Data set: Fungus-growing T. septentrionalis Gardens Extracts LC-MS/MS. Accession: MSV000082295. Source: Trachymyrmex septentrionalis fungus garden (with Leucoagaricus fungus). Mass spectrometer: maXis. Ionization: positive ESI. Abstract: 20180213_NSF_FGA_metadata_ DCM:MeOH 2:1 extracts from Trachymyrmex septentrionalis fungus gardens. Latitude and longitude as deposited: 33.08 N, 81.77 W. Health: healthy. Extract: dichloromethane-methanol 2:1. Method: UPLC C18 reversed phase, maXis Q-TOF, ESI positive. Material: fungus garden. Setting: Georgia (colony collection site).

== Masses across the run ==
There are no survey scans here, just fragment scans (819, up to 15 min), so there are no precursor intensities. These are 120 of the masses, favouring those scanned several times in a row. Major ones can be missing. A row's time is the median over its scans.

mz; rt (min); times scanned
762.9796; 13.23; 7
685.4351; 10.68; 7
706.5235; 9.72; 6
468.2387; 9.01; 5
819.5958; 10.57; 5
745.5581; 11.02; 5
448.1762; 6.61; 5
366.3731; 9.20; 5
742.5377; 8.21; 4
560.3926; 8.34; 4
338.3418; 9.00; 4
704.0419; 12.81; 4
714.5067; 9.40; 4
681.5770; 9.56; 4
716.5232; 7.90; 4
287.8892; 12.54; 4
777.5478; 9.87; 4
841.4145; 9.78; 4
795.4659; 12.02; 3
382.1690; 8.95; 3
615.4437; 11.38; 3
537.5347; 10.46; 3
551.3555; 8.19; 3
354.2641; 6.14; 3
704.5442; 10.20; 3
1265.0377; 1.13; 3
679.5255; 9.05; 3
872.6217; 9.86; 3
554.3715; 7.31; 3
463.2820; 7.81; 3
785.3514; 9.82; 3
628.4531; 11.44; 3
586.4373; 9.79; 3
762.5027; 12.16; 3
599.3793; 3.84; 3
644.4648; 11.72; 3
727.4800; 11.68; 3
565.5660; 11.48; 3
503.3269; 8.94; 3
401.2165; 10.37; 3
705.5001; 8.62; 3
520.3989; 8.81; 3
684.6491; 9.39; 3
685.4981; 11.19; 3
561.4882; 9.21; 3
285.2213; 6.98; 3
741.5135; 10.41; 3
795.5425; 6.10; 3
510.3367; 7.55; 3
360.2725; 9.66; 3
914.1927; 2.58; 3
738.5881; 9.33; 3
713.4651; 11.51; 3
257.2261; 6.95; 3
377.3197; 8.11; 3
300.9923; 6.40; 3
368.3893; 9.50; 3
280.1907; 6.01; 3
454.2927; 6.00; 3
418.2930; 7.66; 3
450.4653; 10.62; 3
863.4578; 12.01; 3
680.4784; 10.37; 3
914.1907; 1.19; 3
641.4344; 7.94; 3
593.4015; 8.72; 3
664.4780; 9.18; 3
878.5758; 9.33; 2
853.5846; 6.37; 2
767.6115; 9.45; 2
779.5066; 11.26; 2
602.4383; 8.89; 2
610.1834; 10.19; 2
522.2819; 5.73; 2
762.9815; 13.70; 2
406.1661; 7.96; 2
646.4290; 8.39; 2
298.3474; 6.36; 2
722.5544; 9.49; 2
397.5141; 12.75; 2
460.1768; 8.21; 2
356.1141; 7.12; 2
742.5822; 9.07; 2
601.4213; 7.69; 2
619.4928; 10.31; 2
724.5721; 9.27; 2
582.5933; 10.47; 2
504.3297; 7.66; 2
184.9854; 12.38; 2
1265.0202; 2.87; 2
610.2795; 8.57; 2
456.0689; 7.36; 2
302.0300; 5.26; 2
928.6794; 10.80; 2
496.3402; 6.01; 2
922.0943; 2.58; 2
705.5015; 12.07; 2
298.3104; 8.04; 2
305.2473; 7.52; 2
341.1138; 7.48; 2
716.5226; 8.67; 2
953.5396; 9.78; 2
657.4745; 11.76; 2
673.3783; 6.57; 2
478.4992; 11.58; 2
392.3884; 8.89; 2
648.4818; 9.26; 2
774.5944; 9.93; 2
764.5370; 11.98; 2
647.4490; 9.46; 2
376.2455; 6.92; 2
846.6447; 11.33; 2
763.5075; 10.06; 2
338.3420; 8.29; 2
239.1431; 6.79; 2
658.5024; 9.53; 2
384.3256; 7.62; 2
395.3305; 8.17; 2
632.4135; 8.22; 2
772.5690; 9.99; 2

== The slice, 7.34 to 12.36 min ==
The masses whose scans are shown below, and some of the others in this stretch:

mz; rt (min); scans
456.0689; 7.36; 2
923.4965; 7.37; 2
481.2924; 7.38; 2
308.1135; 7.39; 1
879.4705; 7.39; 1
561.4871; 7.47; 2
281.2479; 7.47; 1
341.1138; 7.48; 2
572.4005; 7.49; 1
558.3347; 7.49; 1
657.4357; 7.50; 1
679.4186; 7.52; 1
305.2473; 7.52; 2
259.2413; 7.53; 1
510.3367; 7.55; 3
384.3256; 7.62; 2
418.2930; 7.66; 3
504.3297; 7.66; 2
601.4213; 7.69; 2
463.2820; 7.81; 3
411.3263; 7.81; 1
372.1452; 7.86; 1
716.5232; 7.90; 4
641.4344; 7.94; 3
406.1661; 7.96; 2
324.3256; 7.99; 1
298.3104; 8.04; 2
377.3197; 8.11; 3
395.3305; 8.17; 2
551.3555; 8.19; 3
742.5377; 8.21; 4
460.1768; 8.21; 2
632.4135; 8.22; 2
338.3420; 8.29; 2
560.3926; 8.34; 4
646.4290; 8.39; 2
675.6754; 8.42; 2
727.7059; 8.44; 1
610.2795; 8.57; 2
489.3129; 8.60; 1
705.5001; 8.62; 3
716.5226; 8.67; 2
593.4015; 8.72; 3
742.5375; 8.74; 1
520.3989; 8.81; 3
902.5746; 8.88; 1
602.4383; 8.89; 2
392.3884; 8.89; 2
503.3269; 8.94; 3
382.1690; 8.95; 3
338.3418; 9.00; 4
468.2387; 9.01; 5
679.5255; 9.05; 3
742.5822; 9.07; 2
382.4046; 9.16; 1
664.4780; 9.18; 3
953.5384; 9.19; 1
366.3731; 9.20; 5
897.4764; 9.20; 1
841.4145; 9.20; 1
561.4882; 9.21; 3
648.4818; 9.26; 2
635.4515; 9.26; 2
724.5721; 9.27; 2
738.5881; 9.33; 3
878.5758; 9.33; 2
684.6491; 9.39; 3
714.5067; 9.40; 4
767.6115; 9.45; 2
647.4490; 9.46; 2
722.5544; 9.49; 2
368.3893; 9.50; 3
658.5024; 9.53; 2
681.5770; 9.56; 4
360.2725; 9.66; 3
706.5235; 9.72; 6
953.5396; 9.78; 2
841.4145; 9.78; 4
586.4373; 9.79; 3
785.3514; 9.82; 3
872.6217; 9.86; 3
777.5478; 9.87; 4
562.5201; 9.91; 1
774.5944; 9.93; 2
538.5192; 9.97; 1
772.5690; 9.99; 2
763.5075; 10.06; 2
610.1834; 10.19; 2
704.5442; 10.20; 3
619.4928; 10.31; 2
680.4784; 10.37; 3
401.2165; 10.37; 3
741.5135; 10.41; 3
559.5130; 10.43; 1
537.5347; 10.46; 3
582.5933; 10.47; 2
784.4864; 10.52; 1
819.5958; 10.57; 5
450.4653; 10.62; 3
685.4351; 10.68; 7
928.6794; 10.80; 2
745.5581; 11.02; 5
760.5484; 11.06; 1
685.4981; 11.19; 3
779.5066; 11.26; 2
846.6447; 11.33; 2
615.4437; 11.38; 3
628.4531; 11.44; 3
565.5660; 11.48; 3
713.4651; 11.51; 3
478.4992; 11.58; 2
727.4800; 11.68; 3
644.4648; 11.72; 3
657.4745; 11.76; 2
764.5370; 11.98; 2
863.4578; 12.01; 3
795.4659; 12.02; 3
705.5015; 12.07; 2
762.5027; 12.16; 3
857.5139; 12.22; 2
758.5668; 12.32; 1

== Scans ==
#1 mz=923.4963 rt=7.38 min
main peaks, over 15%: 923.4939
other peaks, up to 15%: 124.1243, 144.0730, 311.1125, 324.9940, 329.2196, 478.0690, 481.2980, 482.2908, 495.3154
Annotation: Ion formula probably C46H76NaO17+.
Annotated peaks:
  923.4939 C46H76NaO17+ precursor
  495.3154 C24H47O10+
  482.2908 C26H42O8+•

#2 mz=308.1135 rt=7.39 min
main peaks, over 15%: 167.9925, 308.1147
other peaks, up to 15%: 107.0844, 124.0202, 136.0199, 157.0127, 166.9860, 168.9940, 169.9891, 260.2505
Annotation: Likely metal adduct ion.

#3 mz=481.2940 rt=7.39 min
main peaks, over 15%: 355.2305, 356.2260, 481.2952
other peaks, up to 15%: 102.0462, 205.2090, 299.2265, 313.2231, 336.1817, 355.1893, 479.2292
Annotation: Ion formula probably C28H42NaO5+. A better scan would help confirm this.

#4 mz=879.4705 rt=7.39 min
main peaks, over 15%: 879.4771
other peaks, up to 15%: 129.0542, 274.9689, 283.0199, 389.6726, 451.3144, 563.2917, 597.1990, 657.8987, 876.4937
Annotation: Ion formula probably C44H72NaO16+.

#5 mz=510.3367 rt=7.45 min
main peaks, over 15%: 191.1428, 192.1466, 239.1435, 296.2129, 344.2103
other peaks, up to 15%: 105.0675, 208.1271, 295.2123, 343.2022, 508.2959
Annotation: Ion formula probably C35H44NO2+. A better scan would help confirm this.
Annotated peaks:
  296.2129 C21H28O+•
  239.1435 C17H19O+
  191.1428 C13H19O+

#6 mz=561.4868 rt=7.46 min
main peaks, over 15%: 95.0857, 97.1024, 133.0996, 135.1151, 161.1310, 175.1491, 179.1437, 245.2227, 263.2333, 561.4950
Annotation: By mass alone: 97.1024 C7H13+, 95.0857 C7H11+.

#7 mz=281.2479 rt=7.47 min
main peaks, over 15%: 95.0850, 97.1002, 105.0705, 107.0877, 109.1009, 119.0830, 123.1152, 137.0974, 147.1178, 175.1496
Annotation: Ion formula C18H33O2+; adduct and structure open.

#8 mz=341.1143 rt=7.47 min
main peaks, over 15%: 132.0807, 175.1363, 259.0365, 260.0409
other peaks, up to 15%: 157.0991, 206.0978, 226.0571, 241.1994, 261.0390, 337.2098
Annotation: C19H21N2S2+; most likely C19H20N2S2 as [M+H]+. No structure assigned. Likely class: Benzothiazoles. A better scan would help confirm this.
Annotated peaks:
  259.0365 C13H11N2S2+
  226.0571 C13H10N2S+•
  206.0978 C15H12N+
  175.1363 C12H17N+•
  132.0807 C9H10N+

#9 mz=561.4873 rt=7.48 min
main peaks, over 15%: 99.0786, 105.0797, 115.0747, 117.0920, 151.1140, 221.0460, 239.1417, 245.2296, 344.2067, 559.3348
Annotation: Ion formula probably C36H65O4+. Some main peaks are unassigned, so the spectrum may be mixed.

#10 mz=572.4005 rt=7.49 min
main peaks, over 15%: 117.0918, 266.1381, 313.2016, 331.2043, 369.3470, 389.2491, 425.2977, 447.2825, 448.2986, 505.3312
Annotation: By mass alone: 117.0918 C6H13O2+.

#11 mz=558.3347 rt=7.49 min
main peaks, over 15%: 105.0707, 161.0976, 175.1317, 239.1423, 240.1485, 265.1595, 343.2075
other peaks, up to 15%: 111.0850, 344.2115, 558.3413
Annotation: By mass alone: 105.0707 C8H9+.

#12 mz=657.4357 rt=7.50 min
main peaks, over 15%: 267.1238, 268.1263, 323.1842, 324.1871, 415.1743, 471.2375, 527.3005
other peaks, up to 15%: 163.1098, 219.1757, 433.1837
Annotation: Tentatively CC(C)(C)c1cc(CCC(=O)OCC(CO)(CO)COC(=O)CCc2cc(C(C)(C)C)c(O)c(C(C)(C)C)c2)cc(C(C)(C)C)c1O (C39H60O8, [M+H]+). Likely class: Benzene and substituted derivatives.
Ranked candidates for C39H60O8 [M+H]+:
  CC(C)(C)c1cc(CCC(=O)OCC(CO)(CO)COC(=O)CCc2cc(C(C)(C)C)c(O)c(C(C)(C)C)c2)cc(C(C)(C)C)c1O: 0.64
  CC(C)(C)c1cc(CCC(=O)OCC(C)(COC(=O)CCc2cc(C(C)(C)C)c(O)c(C(C)(C)C)c2)C(O)O)cc(C(C)(C)C)c1O: 0.07
  something else: 0.29
Annotated peaks:
  527.3005 C31H43O7+
  471.2375 C27H35O7+
  433.1837 C23H29O8+
  415.1743 C23H27O7+
  323.1842 C18H27O5+
  267.1238 C14H19O5+
  219.1757 C15H23O+

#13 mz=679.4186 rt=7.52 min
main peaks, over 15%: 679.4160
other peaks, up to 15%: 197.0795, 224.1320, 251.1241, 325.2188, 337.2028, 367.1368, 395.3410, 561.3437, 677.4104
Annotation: Comes out with scan 12, and together they fit one molecule, C39H60O8, as [M+H]+ there and [M+Na]+ here. Tentatively CC(C)(C)c1cc(CCC(=O)OCC(CO)(CO)COC(=O)CCc2cc(C(C)(C)C)c(O)c(C(C)(C)C)c2)cc(C(C)(C)C)c1O (C39H60O8, [M+Na]+). Another ion of the same compound would help confirm this.
Annotated peaks:
  679.4160 C39H60NaO8+ precursor
  337.2028 C19H29O5+
  325.2188 C22H29O2+
  251.1241 C12H20NaO4+

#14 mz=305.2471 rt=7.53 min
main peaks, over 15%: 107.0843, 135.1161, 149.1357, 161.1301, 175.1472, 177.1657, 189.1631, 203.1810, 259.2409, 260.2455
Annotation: Ion formula C20H33O2+; adduct and structure open.
Annotated peaks:
  259.2409 C19H31+
  203.1810 C15H23+
  189.1631 C14H21+
  175.1472 C13H19+
  135.1161 C10H15+
  107.0843 C8H11+

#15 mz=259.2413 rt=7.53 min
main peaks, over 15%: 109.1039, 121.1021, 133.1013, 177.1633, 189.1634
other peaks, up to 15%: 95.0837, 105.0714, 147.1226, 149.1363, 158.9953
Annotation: Ion formula C19H31+; adduct and structure open.
Annotated peaks:
  189.1634 C14H21+
  177.1633 C13H21+
  133.1013 C10H13+
  121.1021 C9H13+

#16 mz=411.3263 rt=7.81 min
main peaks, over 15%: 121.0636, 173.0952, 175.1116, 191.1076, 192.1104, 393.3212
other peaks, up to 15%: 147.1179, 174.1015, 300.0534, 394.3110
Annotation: C28H43O2+; most likely C28H42O2 as [M+H]+. No structure assigned. Likely class: Steroids and steroid derivatives.
Ranked candidates:
  C=C(CCC(C)C1CCC2C3=C(CCC21C)C1(C)CCC(O)CC1=CC3=O)C(C)C as [M+H]+ (in silico): 0.18
  Ergosterol peroxide, CC(C)C(C)C=CC(C)C1CCC2C1(C)CCC1C23C=CC2(CC(O)CCC12C)OO3 as [M+H-H2O]+: 0.13
  something else: 0.69
Annotated peaks:
  191.1076 C12H15O2+
  175.1116 C12H15O+
  173.0952 C12H13O+
  147.1179 C11H15+
  121.0636 C8H9O+

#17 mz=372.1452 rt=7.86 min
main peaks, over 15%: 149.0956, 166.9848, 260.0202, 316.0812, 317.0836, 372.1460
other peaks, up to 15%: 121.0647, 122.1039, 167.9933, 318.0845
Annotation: C21H26NOS2+; most likely C21H25NOS2 as [M+H]+. No structure assigned.
Ranked candidates for C21H25NOS2 [M+H]+:
  CC(C)(C)c1cc(Sc2nc3ccccc3s2)cc(C(C)(C)C)c1O (in silico): 0.10
  CC(C)(C)c1cc(Sc2nc3ccccc3s2)c(O)c(C(C)(C)C)c1 (in silico): 0.06
  something else: 0.84
Annotated peaks:
  372.1460 C21H26NOS2+ precursor
  316.0812 C17H18NOS2+
  260.0202 C13H10NOS2+
  167.9933 C7H6NS2+
  166.9848 C7H5NS2+•
  149.0956 C10H13O+
  121.0647 C8H9O+

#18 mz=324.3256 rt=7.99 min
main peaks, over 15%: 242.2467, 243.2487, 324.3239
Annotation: C21H42NO+; most likely C21H41NO as [M+H]+. No structure assigned.
Ranked candidates for C21H41NO [M+H]+:
  CCCCCCCCCCCCCCC(=O)NC1CCCCC1 (in silico): 0.10
  something else: 0.90
Annotated peaks:
  324.3239 C21H42NO+ precursor
  242.2467 C15H32NO+

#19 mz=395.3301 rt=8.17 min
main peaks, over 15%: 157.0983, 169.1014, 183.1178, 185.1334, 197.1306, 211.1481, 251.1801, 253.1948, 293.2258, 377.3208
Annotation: Ion formula C28H43O+; adduct and structure open. Likely class: Steroids and steroid derivatives.
Ranked candidates:
  Cerevisterol, CC(C)C(C)C=CC(C)C1CCC2C3=CC(O)C4(O)CC(O)CCC4(C)C3CCC21C as [M+H-2H2O]+: 0.31
  ergosta-5,7,22,24(28)-tetraen-3beta-ol, C=C(C=CC(C)C1CCC2C3=CC=C4CC(O)CCC4(C)C3CCC21C)C(C)C as [M+H]+: 0.14
  2beta,3beta,12alpha-trihydroxyergosta-7,22-diene, CC(C)C(C)C=CC(C)C1CCC2C3=CCC4CC(O)C(O)CC4(C)C3CC(O)C21C as [M+H-2H2O]+: 0.06
  something else: 0.49
Annotated peaks:
  377.3208 C28H41+
  293.2258 C22H29+
  253.1948 C19H25+
  251.1801 C19H23+
  211.1481 C16H19+
  185.1334 C14H17+
  183.1178 C14H15+
  169.1014 C13H13+

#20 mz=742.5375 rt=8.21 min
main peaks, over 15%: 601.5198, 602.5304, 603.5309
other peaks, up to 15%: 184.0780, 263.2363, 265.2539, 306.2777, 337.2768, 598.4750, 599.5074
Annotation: Ion formula C41H77NO8P+; adduct and structure open.
Annotated peaks:
  602.5304 C35H73NO4P+
  601.5198 C39H69O4+
  599.5074 C39H67O4+
  306.2777 C20H36NO+
  265.2539 C18H33O+
  263.2363 C18H31O+

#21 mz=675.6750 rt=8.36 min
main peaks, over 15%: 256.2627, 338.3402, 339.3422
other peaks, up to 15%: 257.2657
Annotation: Ion formula C44H87N2O2+; adduct and structure open.
Annotated peaks:
  338.3402 C22H44NO+
  256.2627 C16H34NO+

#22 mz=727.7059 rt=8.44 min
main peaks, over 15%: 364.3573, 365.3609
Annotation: The ion at 364.3573 would be the monomer if this is a proton-bound dimer. Candidate ion formulas, none certain: C48H91N2O2+, score 0.64.

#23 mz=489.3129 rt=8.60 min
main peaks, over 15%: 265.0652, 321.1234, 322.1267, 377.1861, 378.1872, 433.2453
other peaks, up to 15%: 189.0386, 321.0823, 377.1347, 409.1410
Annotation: C29H46O4P+; most likely C29H45O4P as [M+H]+. No structure assigned. Likely class: Organic phosphoric acids and derivatives.
Annotated peaks:
  377.1861 C21H30O4P+
  321.1234 C17H22O4P+

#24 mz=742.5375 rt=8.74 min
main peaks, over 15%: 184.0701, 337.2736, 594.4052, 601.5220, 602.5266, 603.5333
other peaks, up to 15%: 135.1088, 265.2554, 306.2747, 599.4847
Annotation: Ion formula C41H77NO8P+; adduct and structure open. Likely class: Glycerophospholipids.
Annotated peaks:
  603.5333 C39H71O4+
  601.5220 C39H69O4+
  337.2736 C21H37O3+

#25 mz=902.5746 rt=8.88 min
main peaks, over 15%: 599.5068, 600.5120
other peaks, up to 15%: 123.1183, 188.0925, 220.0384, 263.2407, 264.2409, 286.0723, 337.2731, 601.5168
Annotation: C47H85NO13P+; most likely C47H84NO13P as [M+H]+. No structure assigned.
Ranked candidates for C47H84NO13P [M+H]+:
  CCCCCC=CCC=CCCCCCCCC(=O)OCC(COP(=O)(O)OCCNCC1(O)OCC(O)C(O)C1O)OC(=O)CCCCCCCC=CCC=CCCCCC (in silico): 0.22
  something else: 0.78
Annotated peaks:
  599.5068 C39H67O4+
  188.0925 C8H14NO4+

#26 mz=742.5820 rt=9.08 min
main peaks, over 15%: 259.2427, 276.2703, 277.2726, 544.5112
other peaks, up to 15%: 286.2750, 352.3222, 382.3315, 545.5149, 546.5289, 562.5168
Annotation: Lipid HexCer 36:2;O3 (C42H79NO9, [M+H]+); chains and positions are not fixed.
Annotated peaks:
  562.5168 C36H68NO3+
  546.5289 C36H68NO2+
  544.5112 C36H66NO2+
  382.3315 C23H44NO3+
  352.3222 C22H42NO2+
  286.2750 C17H36NO2+
  276.2703 C19H34N+
  259.2427 C19H31+

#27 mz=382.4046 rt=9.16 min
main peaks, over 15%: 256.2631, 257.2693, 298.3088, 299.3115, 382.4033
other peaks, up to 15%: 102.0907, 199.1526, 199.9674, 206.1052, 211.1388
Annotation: C25H52NO+; most likely C25H51NO as [M+H]+. No structure assigned. Likely class: Fatty Acyls.
Ranked candidates for C25H51NO [M+H]+:
  N-nonylhexadecanamide, CCCCCCCCCCCCCCCC(=O)NCCCCCCCCC: 0.38
  N-(7-methyloctyl)hexadecanamide, CCCCCCCCCCCCCCCC(=O)NCCCCCCC(C)C: 0.03
  something else: 0.59
Annotated peaks:
  382.4033 C25H52NO+ precursor
  298.3088 C19H40NO+
  256.2631 C16H34NO+
  102.0907 C5H12NO+

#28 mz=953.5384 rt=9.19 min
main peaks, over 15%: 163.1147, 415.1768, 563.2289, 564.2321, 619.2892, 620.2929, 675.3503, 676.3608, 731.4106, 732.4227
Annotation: Ion formula probably C57H77O12+.
Annotated peaks:
  732.4227 C44H60O9+•
  731.4106 C44H59O9+
  676.3608 C40H52O9+•
  675.3503 C40H51O9+
  619.2892 C36H43O9+
  563.2289 C32H35O9+
  415.1768 C23H27O7+

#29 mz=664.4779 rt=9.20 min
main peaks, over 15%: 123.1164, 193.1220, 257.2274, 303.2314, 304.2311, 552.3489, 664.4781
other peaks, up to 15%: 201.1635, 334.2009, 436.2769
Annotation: Ion formula probably C38H66NO8+.
Annotated peaks:
  664.4781 C38H66NO8+ precursor
  334.2009 C19H28NO4+
  303.2314 C20H31O2+
  257.2274 C19H29+
  201.1635 C15H21+
  193.1220 C12H17O2+
  123.1164 C9H15+

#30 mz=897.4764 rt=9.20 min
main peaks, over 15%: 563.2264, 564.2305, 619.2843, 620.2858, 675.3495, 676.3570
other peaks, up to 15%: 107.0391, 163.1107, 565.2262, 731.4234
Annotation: Ion formula probably C53H69O12+.
Ranked candidates for C53H68O12 [M+H]+:
  CC(C)(C)c1cc(CCC(=O)OCC(COC(=O)CCc2ccc(O)cc2)(COC(=O)CCc2ccc(O)cc2)COC(=O)CCc2cc(C(C)(C)C)c(O)c(C(C)(C)C)c2)ccc1O (in silico): 0.14
  something else: 0.86
Annotated peaks:
  676.3570 C40H52O9+•
  675.3495 C40H51O9+
  620.2858 C32H44O12+•
  563.2264 C32H35O9+
  163.1107 C11H15O+

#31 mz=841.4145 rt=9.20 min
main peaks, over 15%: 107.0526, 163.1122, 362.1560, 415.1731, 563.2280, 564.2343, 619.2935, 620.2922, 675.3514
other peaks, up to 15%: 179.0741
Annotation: Ion formula probably C49H61O12+.
Ranked candidates for C49H60O12 [M+H]+:
  CC(C)(C)c1cc(CCC(=O)OCC(COC(=O)CCc2ccc(O)cc2)(COC(=O)CCc2ccc(O)cc2)COC(=O)CCc2ccc(O)cc2)cc(C(C)(C)C)c1O: 0.15
  something else: 0.85
Annotated peaks:
  619.2935 C36H43O9+
  563.2280 C32H35O9+
  415.1731 C23H27O7+
  362.1560 C16H26O9+•
  163.1122 C11H15O+

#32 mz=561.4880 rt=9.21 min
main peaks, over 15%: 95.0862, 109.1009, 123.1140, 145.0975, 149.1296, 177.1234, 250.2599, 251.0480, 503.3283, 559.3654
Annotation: Ion formula probably C36H65O4+. Some main peaks are unassigned, so the spectrum may be mixed.

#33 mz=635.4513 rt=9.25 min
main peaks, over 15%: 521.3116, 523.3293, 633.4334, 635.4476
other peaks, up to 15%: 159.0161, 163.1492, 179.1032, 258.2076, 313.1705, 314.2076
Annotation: By mass alone: 163.1492 C12H19+.

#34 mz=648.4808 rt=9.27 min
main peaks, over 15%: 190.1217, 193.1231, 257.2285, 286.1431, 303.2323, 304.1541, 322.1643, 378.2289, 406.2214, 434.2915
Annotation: Candidate ion formulas, none certain: C38H66NO7+, score 0.59. If right, neutral C38H65NO7, [M+H]+. Assuming C38H66NO7+: assigned ions: 434.2915 C25H40NO5+, 406.2214 C22H32NO6+, 378.2289 C21H32NO5+, 322.1643 C17H24NO5+, 304.1541 C17H22NO4+, 303.2323 C20H31O2+, 286.1431 C17H20NO3+, 257.2285 C19H29+, 193.1231 C12H17O2+, 190.1217 C12H16NO+.

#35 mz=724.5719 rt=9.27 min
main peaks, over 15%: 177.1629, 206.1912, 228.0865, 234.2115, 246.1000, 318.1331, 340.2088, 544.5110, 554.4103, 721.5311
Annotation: Tentatively the lipid HexCer 36:2;O3 (C42H79NO9, [M+H-H2O]+).
Annotated peaks:
  544.5110 C36H66NO2+
  318.1331 C17H20NO5+
  228.0865 C10H14NO5+
  206.1912 C14H24N+
  177.1629 C13H21+

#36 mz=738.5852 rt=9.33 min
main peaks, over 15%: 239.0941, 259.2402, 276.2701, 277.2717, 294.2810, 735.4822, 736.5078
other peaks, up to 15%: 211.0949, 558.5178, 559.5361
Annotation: Probably HexCer 37:3;O2, C43H79NO8, as [M+H]+.
Annotated peaks:
  559.5361 C37H69NO2+•
  294.2810 C19H36NO+
  276.2701 C19H34N+
  259.2402 C19H31+
  239.0941 C15H13NO2+•

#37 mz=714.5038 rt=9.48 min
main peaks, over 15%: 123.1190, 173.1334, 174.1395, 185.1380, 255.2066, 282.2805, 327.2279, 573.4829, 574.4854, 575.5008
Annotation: Lipid: PE 34:3 (C39H72NO8P, [M+H]+).
Annotated peaks:
  575.5008 C37H67O4+
  327.2279 C15H36O5P+
  282.2805 C18H36NO+
  173.1334 C13H17+

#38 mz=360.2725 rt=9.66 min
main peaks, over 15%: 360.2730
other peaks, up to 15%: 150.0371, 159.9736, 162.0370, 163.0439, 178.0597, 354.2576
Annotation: Ion formula probably C23H38NS+.
Ranked candidates for C23H37NS [M+H]+:
  2-hexadecyl-1,3-benzothiazole, CCCCCCCCCCCCCCCCc1nc2ccccc2s1: 0.42
  something else: 0.58
Annotated peaks:
  360.2730 C23H38NS+ precursor
  163.0439 C9H9NS+•
  162.0370 C9H8NS+
  150.0371 C8H8NS+

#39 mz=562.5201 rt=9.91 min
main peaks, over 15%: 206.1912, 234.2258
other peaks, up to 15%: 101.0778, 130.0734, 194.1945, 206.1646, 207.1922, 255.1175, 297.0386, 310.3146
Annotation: C36H68NO3+; most likely C36H67NO3 as [M+H]+. No structure assigned.
Annotated peaks:
  206.1912 C14H24N+

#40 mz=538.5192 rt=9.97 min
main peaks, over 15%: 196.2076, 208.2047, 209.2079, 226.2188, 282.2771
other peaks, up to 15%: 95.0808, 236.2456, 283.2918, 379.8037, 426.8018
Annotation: Ion formula C34H68NO3+; adduct and structure open. Likely class: Sphingolipids.
Annotated peaks:
  282.2771 C18H36NO+
  208.2047 C14H26N+
  196.2076 C13H26N+

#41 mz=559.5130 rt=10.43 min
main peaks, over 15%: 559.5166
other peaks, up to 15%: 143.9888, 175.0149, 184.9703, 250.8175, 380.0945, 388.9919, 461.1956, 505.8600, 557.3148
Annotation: Ion formula probably C34H68N2NaO2+. Another ion of the same compound would help confirm this.

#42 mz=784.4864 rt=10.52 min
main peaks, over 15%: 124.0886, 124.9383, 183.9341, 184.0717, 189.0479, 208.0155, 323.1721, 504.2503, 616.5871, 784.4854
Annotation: Precursor ion composition C45H71NO8P+; no structure assigned.
Annotated peaks:
  784.4854 C45H71NO8P+ precursor
  504.2503 C27H39NO6P+
  208.0155 C9H7NO3P+

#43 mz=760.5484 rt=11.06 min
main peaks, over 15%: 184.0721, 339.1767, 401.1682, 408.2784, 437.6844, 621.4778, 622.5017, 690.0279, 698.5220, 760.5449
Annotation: Ion formula probably C41H79NO9P+.

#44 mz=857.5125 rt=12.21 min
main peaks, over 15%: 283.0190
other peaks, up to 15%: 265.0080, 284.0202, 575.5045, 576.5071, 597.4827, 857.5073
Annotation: C43H79NaO13P+; most likely C43H79O13P as [M+Na]+. No structure assigned. Likely class: Glycerophospholipids.
Annotated peaks:
  857.5073 C43H79NaO13P+ precursor
  283.0190 C6H13NaO9P+
  265.0080 C6H11NaO8P+

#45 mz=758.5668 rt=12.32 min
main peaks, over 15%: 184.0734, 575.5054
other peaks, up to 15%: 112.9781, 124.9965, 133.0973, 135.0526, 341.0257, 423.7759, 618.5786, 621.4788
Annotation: phosphatidylcholine; PC 34:2; C42H80NO8P; [M+H]+.
Annotated peaks:
  575.5054 C37H67O4+
  184.0734 C5H15NO4P+

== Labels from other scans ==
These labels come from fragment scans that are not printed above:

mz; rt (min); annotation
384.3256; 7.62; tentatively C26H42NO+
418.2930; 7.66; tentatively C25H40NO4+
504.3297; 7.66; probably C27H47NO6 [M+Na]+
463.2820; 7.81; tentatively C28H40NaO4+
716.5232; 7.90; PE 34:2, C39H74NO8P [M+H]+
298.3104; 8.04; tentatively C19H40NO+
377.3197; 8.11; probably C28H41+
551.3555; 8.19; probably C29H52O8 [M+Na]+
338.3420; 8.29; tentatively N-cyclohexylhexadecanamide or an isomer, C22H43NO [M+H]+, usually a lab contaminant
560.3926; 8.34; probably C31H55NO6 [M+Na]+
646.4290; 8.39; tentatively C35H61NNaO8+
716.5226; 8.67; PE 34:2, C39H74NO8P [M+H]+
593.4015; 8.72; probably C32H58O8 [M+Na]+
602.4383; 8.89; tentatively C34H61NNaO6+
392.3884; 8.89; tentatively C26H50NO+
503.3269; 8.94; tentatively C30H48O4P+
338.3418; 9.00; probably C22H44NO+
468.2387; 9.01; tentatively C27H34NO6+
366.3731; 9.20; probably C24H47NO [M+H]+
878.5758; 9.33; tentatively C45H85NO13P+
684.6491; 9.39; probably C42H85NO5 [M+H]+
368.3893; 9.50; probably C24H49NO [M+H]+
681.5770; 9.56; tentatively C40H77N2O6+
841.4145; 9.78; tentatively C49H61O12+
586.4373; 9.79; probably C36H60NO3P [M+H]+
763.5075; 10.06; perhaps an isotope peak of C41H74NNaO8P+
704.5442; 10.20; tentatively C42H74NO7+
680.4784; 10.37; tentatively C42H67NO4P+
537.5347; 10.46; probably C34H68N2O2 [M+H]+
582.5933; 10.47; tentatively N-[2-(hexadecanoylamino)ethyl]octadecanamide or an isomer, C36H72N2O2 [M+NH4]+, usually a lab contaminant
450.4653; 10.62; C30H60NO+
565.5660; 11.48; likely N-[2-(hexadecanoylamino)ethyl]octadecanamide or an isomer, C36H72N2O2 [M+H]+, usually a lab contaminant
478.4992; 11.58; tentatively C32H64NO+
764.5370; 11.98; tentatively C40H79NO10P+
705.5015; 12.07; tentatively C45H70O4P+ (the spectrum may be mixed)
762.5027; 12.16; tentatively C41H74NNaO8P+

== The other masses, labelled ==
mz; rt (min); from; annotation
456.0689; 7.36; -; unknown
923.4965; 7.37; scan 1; tentatively C46H76NaO17+
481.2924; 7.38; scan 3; tentatively C28H42NaO5+
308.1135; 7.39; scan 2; probably a metal adduct ion
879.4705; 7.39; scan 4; tentatively C44H72NaO16+
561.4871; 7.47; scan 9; tentatively C36H65O4+ (the spectrum may be mixed)
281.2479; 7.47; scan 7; probably C18H33O2+
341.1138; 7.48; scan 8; probably C19H20N2S2 [M+H]+
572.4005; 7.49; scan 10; unknown
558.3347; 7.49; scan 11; unknown
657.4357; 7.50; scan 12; tentatively CC(C)(C)c1cc(CCC(=O)OCC(CO)(CO)COC(=O)CCc2cc(C(C)(C)C)c(O)c(C(C)(C)C)c2)cc(C(C)(C)C)c1O, C39H60O8 [M+H]+, usually a lab contaminant
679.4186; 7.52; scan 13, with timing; probably [M+Na]+ of the molecule that gives 657.4357 (C39H60O8), usually a lab contaminant
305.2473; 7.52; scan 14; C20H33O2+
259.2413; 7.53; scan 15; C19H31+
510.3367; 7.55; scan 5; tentatively C35H44NO2+
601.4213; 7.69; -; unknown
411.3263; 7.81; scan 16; probably C28H42O2 [M+H]+
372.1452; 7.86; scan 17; probably C21H25NOS2 [M+H]+
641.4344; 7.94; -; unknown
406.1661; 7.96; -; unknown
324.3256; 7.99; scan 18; probably C21H41NO [M+H]+
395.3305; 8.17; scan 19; C28H43O+
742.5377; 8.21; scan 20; C41H77NO8P+
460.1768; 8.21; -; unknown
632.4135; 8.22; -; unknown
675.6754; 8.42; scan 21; C44H87N2O2+
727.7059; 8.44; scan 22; unknown
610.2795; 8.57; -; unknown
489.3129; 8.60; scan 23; probably C29H45O4P [M+H]+
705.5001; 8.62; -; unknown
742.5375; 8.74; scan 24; C41H77NO8P+
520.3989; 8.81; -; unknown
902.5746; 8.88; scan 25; probably C47H84NO13P [M+H]+
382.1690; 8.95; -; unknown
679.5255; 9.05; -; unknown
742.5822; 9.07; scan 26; HexCer 36:2;O3, C42H79NO9 [M+H]+
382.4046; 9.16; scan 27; probably C25H51NO [M+H]+
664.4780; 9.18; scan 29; tentatively C38H66NO8+
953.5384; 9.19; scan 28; tentatively C57H77O12+
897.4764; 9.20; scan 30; tentatively C53H69O12+
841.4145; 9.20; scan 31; tentatively C49H61O12+
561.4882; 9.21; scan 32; tentatively C36H65O4+ (the spectrum may be mixed)
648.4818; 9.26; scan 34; unknown
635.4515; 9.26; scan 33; unknown
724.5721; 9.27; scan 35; tentatively HexCer 36:2;O3, C42H79NO9 [M+H-H2O]+
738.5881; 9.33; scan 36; likely HexCer 37:3;O2, C43H79NO8 [M+H]+
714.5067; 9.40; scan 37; PE 34:3, C39H72NO8P [M+H]+
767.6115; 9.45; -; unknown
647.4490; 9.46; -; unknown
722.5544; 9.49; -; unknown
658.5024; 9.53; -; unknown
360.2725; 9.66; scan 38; tentatively C23H38NS+
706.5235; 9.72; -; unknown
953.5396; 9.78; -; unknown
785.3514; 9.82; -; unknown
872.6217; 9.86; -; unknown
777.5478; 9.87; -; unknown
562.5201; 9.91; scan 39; probably C36H67NO3 [M+H]+
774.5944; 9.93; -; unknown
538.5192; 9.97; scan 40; C34H68NO3+
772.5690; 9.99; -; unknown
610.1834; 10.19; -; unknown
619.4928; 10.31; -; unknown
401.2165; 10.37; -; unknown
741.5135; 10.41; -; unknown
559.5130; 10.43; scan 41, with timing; probably [M+Na]+ of the molecule that gives 537.5347 (C34H68N2O2)
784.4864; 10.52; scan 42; C45H71NO8P+
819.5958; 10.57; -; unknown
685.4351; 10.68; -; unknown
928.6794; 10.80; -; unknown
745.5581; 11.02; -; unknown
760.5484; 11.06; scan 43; tentatively C41H79NO9P+
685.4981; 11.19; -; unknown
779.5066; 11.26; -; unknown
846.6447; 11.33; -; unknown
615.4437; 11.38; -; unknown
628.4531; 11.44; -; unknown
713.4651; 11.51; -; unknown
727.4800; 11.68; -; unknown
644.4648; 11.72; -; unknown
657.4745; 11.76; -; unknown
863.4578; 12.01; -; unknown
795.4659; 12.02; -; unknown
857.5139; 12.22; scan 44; probably C43H79O13P [M+Na]+
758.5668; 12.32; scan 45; PC 34:2, C42H80NO8P [M+H]+

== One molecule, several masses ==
- At 7.50 min, 2 masses probably come from one molecule, tentatively CC(C)(C)c1cc(CCC(=O)OCC(CO)(CO)COC(=O)CCc2cc(C(C)(C)C)c(O)c(C(C)(C)C)c2)cc(C(C)(C)C)c1O (C39H60O8), usually a lab contaminant: 657.4357 [M+H]+ and 679.4186 [M+Na]+.
- At 10.46 min, 2 masses probably come from one molecule, C34H68N2O2: 537.5347 [M+H]+ and 559.5130 [M+Na]+.